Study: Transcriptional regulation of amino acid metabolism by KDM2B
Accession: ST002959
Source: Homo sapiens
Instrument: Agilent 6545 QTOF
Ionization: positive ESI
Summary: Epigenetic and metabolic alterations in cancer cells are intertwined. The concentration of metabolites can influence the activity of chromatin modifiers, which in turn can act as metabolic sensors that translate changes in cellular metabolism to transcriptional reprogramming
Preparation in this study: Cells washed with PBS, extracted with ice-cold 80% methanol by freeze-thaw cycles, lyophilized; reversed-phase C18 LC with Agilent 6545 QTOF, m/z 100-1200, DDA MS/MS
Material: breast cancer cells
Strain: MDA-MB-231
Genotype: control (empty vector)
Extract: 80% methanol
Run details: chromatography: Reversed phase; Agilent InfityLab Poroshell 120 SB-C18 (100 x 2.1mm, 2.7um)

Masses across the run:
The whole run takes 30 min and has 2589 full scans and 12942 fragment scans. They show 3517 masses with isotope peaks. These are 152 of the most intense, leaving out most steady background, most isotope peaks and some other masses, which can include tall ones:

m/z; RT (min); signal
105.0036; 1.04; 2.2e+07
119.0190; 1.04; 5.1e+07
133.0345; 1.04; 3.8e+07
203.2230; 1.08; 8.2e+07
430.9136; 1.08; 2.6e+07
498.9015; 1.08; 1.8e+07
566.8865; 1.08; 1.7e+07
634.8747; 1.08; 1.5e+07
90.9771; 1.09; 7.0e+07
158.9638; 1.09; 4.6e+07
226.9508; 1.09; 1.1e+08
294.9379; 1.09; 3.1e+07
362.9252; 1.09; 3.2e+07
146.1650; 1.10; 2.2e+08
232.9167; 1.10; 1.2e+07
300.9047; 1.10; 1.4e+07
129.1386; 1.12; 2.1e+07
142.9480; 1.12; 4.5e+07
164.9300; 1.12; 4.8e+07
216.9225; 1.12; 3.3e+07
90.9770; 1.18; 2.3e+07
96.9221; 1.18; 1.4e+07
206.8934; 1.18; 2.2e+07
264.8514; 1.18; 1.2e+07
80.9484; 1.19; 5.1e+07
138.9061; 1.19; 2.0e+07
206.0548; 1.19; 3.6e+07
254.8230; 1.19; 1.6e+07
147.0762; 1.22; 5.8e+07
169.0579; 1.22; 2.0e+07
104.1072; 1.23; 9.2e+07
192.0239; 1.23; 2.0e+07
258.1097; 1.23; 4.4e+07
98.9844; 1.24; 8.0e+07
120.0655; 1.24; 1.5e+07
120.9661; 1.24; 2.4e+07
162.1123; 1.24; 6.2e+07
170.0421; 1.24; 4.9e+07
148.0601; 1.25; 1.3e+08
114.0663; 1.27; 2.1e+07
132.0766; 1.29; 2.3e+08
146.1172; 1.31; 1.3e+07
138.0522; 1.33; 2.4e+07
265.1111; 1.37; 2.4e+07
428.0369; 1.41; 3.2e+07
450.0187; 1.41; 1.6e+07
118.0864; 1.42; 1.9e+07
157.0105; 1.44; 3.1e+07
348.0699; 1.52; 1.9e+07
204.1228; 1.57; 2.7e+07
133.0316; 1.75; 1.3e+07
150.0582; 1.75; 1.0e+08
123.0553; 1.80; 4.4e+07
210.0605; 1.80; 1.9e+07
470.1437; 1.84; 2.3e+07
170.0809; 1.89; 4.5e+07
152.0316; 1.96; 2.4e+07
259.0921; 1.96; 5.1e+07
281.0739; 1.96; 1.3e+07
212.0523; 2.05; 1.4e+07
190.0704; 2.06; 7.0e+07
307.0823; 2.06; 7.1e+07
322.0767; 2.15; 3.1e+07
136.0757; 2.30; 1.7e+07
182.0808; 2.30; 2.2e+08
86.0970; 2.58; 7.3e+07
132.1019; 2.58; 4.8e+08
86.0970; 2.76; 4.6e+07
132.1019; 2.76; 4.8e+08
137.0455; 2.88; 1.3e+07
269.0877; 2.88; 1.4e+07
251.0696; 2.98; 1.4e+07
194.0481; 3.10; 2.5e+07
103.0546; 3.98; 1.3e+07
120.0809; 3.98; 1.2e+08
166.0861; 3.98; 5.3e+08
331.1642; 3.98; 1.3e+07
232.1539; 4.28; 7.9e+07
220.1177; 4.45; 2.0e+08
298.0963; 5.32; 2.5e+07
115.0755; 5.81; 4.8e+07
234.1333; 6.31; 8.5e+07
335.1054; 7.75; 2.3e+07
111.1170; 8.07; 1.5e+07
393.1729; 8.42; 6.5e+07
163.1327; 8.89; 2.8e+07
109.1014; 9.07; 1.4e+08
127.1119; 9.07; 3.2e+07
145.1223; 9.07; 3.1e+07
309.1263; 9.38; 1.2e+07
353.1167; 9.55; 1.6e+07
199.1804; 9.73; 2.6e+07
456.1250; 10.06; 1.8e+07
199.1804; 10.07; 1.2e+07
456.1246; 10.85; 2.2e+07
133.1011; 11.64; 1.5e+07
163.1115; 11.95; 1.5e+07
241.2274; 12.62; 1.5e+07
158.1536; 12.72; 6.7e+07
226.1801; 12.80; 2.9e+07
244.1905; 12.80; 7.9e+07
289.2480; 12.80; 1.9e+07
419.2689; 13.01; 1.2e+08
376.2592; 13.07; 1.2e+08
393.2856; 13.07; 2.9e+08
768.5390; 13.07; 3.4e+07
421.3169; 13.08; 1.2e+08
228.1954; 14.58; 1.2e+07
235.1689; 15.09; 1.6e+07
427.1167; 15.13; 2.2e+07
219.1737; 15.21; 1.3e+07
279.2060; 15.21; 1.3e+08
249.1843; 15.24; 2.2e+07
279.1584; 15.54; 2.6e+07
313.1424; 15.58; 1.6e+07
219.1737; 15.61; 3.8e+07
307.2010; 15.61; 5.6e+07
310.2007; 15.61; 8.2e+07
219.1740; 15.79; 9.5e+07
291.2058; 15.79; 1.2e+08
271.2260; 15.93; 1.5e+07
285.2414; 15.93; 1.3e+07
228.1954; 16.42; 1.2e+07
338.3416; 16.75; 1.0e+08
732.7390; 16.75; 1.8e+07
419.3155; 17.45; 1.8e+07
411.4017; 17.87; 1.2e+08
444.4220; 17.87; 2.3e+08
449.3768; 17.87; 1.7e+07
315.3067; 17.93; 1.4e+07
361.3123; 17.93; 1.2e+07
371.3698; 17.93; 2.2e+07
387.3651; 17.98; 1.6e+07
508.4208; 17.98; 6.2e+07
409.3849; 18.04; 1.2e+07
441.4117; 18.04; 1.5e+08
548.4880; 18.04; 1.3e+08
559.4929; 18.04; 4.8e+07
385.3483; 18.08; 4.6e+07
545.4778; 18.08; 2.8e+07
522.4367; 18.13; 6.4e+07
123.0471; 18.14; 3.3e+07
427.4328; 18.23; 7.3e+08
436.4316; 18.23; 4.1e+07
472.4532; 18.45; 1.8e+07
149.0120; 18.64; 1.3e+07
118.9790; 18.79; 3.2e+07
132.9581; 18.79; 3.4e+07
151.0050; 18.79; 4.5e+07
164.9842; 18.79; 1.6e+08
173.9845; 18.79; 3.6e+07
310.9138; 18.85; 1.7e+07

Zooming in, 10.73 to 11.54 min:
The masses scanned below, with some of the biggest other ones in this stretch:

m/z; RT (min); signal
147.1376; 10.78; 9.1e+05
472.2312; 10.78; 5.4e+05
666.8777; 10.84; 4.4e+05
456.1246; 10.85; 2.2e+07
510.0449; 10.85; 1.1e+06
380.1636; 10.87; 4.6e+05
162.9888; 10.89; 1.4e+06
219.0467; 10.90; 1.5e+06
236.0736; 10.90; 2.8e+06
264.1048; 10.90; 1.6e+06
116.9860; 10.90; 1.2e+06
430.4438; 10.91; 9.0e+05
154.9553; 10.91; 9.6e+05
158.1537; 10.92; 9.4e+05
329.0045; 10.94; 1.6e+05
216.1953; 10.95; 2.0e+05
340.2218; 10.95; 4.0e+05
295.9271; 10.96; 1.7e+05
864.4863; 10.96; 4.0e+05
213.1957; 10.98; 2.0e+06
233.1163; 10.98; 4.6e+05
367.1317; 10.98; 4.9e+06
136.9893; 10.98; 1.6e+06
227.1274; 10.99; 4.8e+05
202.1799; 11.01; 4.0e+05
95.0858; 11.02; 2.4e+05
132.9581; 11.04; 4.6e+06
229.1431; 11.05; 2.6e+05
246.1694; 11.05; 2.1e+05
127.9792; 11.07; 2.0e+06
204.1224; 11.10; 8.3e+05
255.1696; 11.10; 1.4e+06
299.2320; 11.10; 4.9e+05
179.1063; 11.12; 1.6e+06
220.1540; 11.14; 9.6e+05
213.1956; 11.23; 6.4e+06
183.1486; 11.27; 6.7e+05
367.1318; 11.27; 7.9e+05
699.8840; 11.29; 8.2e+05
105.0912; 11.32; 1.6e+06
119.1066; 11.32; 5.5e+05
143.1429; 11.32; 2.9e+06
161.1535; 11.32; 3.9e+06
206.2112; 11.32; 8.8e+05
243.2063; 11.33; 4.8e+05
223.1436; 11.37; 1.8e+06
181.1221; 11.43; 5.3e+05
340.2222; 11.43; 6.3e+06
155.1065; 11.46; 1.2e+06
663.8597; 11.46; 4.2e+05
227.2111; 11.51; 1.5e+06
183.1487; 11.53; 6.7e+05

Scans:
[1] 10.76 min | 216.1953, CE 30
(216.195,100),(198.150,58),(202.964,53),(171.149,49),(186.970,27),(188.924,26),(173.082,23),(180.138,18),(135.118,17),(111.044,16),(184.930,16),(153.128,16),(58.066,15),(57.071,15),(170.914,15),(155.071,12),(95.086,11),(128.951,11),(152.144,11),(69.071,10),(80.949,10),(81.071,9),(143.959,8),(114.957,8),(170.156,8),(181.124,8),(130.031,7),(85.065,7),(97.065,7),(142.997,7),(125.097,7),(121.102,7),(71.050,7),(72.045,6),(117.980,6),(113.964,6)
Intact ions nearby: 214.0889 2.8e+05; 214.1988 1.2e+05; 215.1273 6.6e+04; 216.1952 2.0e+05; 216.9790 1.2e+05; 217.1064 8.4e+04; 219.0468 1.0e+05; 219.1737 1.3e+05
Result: Ion formula C12H26NO2+; adduct and structure open. Much of the strong signal is not assigned to this ion.

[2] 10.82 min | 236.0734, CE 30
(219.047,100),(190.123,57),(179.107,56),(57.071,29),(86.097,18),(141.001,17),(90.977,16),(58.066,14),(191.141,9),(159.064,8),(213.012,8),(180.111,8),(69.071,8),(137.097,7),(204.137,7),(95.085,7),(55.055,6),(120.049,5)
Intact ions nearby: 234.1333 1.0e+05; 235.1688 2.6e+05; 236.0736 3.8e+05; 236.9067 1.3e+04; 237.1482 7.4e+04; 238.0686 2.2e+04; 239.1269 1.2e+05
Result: Ion formula C12H14NO2S+; adduct and structure open. Another ion of the same compound would help confirm this.

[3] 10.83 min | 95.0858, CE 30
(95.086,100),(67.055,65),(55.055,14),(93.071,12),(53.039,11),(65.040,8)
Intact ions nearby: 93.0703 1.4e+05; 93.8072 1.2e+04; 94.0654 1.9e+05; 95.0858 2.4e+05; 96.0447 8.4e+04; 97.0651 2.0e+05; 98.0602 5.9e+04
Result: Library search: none. No confident formula. Losses from the precursor: C2H4 to 67.055, C3H6 to 53.039.

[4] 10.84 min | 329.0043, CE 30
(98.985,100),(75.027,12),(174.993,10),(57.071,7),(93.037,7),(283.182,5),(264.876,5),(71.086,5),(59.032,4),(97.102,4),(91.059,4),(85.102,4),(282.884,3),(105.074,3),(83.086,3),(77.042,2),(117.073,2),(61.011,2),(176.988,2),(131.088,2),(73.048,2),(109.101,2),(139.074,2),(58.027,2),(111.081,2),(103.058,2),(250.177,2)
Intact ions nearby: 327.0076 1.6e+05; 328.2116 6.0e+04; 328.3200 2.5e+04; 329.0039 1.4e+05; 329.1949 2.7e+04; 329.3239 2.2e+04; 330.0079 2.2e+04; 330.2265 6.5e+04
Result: Reads as inorganic or metal-containing ion. A better scan would help confirm this. Confidence 0.78.

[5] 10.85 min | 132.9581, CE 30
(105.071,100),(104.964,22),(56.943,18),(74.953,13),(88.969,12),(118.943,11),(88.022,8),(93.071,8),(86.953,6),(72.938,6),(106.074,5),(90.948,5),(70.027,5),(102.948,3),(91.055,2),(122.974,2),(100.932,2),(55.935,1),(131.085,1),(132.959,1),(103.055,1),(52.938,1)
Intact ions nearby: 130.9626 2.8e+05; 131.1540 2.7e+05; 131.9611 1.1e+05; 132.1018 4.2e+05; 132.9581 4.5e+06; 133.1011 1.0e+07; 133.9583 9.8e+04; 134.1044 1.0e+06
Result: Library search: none. No confident formula. The spectrum may be mixed.

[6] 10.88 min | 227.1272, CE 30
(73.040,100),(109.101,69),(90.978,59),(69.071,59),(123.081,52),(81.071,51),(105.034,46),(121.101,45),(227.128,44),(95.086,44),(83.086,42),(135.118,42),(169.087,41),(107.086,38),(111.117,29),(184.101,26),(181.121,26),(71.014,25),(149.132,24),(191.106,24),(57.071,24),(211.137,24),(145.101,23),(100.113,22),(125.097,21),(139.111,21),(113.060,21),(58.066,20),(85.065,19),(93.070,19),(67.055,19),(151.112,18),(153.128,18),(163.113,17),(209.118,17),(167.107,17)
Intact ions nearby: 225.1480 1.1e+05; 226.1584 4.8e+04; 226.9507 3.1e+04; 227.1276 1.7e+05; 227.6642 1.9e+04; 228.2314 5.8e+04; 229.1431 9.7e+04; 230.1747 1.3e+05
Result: Ion C12H19O4+, likely [M+H]+ of C12H18O4; structure open. Confidence 0.92.
Chance of each structure for C12H18O4 [M+H]+: 0.08 bis(prop-2-enyl) hexanedioate, C=CCOC(=O)CCCCC(=O)OCC=C; 0.07 4-oct-2-enoxy-4-oxobut-2-enoic acid, CCCCCC=CCOC(=O)C=CC(=O)O; 0.85 not listed
Fragment ions: 57.071 C4H9+; 67.055 C5H7+; 69.071 C5H9+; 71.014 C3H3O2+; 81.071 C6H9+; 83.086 C6H11+; 85.065 C5H9O+; 93.070 C7H9+; 95.086 C7H11+; 105.034 C7H5O+; 107.086 C8H11+; 109.101 C8H13+; 111.117 C8H15+; 113.060 C6H9O2+; 121.101 C9H13+; 123.081 C8H11O+; 125.097 C8H13O+; 135.118 C10H15+ (loss of C2H4O4); 139.111 C9H15O+ (loss of C3H4O3); 145.101 C11H13+; 149.132 C11H17+ (loss of CH2O4); 151.112 C10H15O+ (loss of C2H4O3); 153.128 C10H17O+ (loss of C2H2O3); 163.113 C11H15O+ (loss of CH2O2 + H2O); 167.107 C10H15O2+ (loss of C2H4O2); 169.087 C9H13O3+ (loss of C3H6O); 209.118 C12H17O3+ (loss of H2O); 227.128 C12H19O4+ (precursor)

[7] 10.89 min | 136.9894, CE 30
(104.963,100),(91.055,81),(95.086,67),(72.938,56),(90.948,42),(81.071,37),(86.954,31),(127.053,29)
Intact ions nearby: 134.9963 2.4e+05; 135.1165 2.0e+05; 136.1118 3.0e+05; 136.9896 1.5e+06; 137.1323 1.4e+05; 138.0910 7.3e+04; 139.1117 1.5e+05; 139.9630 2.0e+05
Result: Likely iron adduct ion: FeC2H9O3+. Confidence 0.97.

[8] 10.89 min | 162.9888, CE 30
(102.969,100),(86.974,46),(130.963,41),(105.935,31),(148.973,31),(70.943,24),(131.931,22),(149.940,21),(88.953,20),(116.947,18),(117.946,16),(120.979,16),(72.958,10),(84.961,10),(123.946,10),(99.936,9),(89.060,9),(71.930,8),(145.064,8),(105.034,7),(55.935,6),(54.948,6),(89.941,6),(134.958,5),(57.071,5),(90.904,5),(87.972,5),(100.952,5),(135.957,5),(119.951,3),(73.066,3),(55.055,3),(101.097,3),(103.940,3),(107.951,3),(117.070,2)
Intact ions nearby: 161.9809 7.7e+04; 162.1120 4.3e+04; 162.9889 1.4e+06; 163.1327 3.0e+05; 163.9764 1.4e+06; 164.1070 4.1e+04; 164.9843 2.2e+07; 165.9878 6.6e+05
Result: Reads as inorganic or metal-containing ion. Confidence 0.80.

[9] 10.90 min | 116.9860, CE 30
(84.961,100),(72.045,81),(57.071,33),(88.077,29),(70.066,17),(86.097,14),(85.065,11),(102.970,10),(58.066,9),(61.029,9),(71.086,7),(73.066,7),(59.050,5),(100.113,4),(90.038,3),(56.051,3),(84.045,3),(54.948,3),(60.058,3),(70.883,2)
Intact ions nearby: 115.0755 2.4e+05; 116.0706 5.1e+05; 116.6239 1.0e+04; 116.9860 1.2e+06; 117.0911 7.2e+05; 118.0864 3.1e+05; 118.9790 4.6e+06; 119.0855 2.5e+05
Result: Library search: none. No confident formula. Losses from the precursor: CH4O to 84.961.

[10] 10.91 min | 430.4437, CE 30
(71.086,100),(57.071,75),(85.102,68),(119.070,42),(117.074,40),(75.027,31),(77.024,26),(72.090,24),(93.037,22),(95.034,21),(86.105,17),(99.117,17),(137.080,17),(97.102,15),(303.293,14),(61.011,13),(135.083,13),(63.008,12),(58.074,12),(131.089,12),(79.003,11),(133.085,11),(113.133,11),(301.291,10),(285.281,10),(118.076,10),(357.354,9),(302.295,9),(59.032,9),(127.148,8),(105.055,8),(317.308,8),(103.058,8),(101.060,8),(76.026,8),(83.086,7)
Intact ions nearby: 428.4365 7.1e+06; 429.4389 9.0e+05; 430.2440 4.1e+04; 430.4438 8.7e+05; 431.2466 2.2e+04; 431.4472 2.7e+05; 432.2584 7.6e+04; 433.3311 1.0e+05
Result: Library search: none. No confident formula. Fragments with one fitting formula: 119.070 C5H11O3+, 113.133 C8H17+, 105.055 C4H9O3+, 101.060 C5H9O2+, 99.117 C7H15+, 97.102 C7H13+, 85.102 C6H13+, 83.086 C6H11+, 77.024 C2H5O3+, 71.086 C5H11+.

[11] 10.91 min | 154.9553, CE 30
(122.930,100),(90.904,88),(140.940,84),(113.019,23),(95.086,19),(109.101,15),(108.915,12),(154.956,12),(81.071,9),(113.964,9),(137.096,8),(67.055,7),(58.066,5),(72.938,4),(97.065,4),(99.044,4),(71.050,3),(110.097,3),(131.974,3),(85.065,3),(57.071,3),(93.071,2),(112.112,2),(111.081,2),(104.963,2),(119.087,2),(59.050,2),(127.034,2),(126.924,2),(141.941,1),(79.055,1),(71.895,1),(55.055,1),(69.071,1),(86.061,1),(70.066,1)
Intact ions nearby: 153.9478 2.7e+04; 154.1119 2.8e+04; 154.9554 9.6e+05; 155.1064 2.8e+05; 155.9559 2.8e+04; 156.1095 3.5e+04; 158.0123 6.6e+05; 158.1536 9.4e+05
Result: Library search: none. No confident formula. Losses from the precursor: CH4O to 122.930, C2H6O to 108.915.

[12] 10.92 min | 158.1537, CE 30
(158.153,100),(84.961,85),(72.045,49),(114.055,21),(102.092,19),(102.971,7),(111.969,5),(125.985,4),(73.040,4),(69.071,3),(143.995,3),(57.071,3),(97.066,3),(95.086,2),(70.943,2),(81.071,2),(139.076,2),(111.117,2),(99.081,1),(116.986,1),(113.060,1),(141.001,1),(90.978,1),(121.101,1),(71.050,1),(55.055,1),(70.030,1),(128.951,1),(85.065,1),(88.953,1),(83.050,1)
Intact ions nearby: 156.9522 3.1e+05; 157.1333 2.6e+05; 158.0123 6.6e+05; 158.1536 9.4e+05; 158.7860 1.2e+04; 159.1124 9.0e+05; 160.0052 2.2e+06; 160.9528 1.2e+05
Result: Ion C9H20NO+, likely [M+H]+ of C9H19NO; structure open.

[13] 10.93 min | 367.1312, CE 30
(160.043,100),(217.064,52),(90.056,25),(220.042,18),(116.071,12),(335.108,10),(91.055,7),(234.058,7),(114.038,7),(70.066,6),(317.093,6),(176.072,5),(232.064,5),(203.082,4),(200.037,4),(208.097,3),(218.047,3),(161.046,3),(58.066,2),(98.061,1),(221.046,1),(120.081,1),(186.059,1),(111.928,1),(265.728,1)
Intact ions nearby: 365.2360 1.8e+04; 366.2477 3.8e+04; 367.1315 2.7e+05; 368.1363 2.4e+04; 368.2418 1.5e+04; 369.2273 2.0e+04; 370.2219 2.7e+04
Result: [M+H]+ of C17H22N2O5S, probably COC(=O)C(NC(=O)Cc1ccccc1)C1NC(C(=O)O)C(C)(C)S1. Confidence 0.72.
Chance of each structure for C17H22N2O5S [M+H]+: 0.72 COC(=O)C(NC(=O)Cc1ccccc1)C1NC(C(=O)O)C(C)(C)S1; 0.28 not listed
Fragment ions: 70.066 C4H8N+; 90.056 C3H8NO2+; 91.055 C7H7+ benzyl/tropylium; 114.038 C5H8NS+; 116.071 C5H10NO2+; 160.043 C6H10NO2S+; 176.072 C10H10NO2+; 203.082 C11H11N2O2+; 335.108 C16H19N2O4S+ (loss of CH4O)

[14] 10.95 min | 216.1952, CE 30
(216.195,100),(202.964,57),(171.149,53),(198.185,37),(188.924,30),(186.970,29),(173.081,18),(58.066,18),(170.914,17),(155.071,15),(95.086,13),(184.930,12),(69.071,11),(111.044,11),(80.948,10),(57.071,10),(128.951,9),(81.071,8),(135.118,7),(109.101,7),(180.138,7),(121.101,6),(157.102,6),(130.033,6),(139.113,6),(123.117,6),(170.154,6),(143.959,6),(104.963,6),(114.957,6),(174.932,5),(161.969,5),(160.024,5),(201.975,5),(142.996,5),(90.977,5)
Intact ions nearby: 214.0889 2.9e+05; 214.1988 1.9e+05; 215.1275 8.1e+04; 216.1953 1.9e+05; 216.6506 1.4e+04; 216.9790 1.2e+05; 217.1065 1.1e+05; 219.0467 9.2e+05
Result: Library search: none. No confident formula. Losses from the precursor: H2O to 198.185, C2H6O to 170.154.

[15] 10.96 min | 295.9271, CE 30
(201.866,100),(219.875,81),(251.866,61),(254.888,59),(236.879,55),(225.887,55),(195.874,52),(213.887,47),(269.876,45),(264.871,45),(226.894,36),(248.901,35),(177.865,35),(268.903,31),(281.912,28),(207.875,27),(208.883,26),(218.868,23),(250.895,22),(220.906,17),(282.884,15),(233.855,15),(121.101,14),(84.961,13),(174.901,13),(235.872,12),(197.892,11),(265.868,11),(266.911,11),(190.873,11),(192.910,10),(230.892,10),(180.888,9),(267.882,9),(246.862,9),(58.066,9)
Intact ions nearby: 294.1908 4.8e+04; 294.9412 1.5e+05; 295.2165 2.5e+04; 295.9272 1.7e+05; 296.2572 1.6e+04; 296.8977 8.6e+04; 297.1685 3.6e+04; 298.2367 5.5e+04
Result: Reads as inorganic or metal-containing ion. Confidence 0.80.

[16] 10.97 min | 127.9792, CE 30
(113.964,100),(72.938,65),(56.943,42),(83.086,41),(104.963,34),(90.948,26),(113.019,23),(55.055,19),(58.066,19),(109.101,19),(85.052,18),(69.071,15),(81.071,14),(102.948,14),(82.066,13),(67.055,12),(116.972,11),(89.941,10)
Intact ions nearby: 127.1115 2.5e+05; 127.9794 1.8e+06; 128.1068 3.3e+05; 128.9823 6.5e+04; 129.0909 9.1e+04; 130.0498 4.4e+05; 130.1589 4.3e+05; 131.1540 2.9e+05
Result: Reads as inorganic or metal-containing ion. Confidence 0.80.

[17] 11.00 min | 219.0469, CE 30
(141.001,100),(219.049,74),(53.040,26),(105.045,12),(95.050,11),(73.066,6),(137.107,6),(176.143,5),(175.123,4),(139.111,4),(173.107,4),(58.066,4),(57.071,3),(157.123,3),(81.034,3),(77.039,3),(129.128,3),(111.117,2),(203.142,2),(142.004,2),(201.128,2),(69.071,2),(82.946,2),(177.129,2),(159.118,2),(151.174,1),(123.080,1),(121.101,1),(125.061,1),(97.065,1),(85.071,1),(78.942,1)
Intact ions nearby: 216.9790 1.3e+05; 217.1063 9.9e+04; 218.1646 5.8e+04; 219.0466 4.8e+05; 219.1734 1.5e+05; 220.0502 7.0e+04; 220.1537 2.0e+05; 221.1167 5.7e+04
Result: [M+H]+ of C12H10O2S, probably Diphenylsulfone, O=S(=O)(c1ccccc1)c1ccccc1. Confidence 0.90.
Chance of each structure for C12H10O2S [M+H]+: 0.90 Diphenylsulfone, O=S(=O)(c1ccccc1)c1ccccc1; 0.10 not listed
Fragment ions: 53.040 C4H5+; 95.050 C6H7O+; 141.001 C6H5O2S+ (loss of C6H6); 219.049 C12H11O2S+ (precursor)

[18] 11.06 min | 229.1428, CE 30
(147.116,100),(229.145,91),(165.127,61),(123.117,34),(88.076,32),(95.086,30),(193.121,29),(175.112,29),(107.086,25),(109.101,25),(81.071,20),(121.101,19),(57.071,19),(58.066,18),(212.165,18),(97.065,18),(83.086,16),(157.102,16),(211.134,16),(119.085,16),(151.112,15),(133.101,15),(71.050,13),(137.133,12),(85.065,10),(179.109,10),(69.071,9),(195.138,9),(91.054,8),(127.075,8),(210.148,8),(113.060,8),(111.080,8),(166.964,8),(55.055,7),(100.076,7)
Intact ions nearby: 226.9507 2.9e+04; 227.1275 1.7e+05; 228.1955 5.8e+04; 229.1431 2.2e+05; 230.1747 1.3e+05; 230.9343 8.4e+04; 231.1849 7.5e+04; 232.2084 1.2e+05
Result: Probably FA 12:2;O2, C12H20O4, as [M+H]+. Confidence 0.70.
Fragment ions: 55.055 C4H7+; 57.071 C4H9+; 69.071 C5H9+; 71.050 C4H7O+; 81.071 C6H9+; 83.086 C6H11+; 85.065 C5H9O+; 91.054 C7H7+; 95.086 C7H11+; 97.065 C6H9O+; 107.086 C8H11+; 109.101 C8H13+; 111.080 C7H11O+; 113.060 C6H9O2+; 119.085 C9H11+; 121.101 C9H13+; 123.117 C9H15+; 133.101 C10H13+; 137.133 C10H17+ (loss of C2H4O4); 151.112 C10H15O+ (loss of C2H6O3); 157.102 C12H13+; 165.127 C11H17O+ (loss of CH2O2 + H2O); 175.112 C12H15O+ (loss of 3 H2O); 211.134 C12H19O3+ (loss of H2O); 229.145 C12H21O4+ (precursor)

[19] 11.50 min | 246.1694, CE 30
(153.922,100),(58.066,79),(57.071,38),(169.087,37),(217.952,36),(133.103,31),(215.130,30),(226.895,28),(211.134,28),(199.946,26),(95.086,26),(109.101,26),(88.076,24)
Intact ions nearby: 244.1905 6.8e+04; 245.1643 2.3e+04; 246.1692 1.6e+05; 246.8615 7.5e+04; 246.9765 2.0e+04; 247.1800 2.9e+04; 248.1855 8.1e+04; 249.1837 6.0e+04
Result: This mass peaks at the same time as that of scan 18, and the two masses fit one molecule, C12H20O4, as [M+H]+ there and [M+NH4]+ here. That would make the ion C12H24NO4+.
Fragment ions: 57.071 C4H9+; 58.066 C3H8N+; 88.076 C4H10NO+; 95.086 C7H11+; 109.101 C8H13+; 133.103 C10H13+; 169.087 C9H13O3+; 211.134 C12H19O3+ (loss of H2O + NH3); 215.130 C11H19O4+ (loss of CH5N)

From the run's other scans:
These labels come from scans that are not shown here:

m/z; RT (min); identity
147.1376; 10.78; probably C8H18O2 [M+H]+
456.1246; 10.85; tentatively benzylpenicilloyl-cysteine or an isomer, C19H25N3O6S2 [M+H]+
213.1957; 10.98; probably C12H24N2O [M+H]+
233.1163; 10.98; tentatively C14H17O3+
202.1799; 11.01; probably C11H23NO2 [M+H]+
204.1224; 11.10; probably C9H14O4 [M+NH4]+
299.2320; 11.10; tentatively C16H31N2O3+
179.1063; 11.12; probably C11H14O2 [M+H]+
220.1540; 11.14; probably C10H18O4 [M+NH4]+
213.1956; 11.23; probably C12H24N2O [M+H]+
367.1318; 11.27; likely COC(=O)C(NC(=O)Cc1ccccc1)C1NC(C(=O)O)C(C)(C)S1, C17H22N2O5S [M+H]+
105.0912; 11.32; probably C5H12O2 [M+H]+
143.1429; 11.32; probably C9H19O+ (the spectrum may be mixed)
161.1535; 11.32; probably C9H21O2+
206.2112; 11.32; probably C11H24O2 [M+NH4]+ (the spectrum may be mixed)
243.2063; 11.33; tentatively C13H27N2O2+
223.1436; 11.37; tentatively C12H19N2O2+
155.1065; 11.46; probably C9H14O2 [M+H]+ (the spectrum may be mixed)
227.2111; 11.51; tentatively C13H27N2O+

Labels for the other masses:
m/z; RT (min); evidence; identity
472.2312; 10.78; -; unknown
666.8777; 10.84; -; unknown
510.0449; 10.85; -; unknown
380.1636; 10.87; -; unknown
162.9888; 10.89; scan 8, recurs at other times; probably an inorganic or metal-containing ion (perhaps background, or a peak's tail)
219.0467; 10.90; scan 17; likely Diphenylsulfone, C12H10O2S [M+H]+, usually a lab contaminant
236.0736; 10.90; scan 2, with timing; probably [M+NH4]+ of the molecule that gives 219.0467 (likely Diphenylsulfone), usually a lab contaminant
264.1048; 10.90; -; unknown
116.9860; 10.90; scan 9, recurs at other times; unknown (perhaps background, or a peak's tail)
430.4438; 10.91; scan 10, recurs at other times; unknown (perhaps background, or a peak's tail)
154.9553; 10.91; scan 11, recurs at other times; unknown (perhaps background, or a peak's tail)
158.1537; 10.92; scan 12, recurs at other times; probably C9H19NO [M+H]+ (perhaps background, or a peak's tail)
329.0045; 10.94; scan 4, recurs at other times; probably an inorganic or metal-containing ion (perhaps background, or a peak's tail)
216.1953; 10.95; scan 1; probably C12H26NO2+ (the spectrum may be mixed)
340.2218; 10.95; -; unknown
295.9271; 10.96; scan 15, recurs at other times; probably an inorganic or metal-containing ion (perhaps background, or a peak's tail)
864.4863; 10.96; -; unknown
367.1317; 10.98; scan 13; likely COC(=O)C(NC(=O)Cc1ccccc1)C1NC(C(=O)O)C(C)(C)S1, C17H22N2O5S [M+H]+
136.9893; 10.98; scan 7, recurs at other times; probably an iron adduct ion (perhaps background, or a peak's tail)
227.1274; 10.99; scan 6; probably C12H18O4 [M+H]+
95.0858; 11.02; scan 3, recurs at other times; unknown (perhaps background, or a peak's tail)
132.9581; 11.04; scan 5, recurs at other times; unknown (perhaps background, or a peak's tail)
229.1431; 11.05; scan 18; likely FA 12:2;O2, C12H20O4 [M+H]+
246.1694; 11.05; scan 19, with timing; probably [M+NH4]+ of the molecule that gives 229.1431 (likely FA 12:2;O2)
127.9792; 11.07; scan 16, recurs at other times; probably an inorganic or metal-containing ion (perhaps background, or a peak's tail)
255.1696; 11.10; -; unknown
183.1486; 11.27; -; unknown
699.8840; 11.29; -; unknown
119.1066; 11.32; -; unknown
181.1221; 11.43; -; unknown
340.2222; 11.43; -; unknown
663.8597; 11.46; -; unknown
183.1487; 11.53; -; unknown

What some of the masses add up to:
- At 10.90 min, 2 masses probably come from one molecule, likely Diphenylsulfone (C12H10O2S), usually a lab contaminant: 219.0467 [M+H]+ and 236.0736 [M+NH4]+.
- At 11.05 min, 2 masses probably come from one molecule, likely FA 12:2;O2 (C12H20O4): 229.1431 [M+H]+ and 246.1694 [M+NH4]+.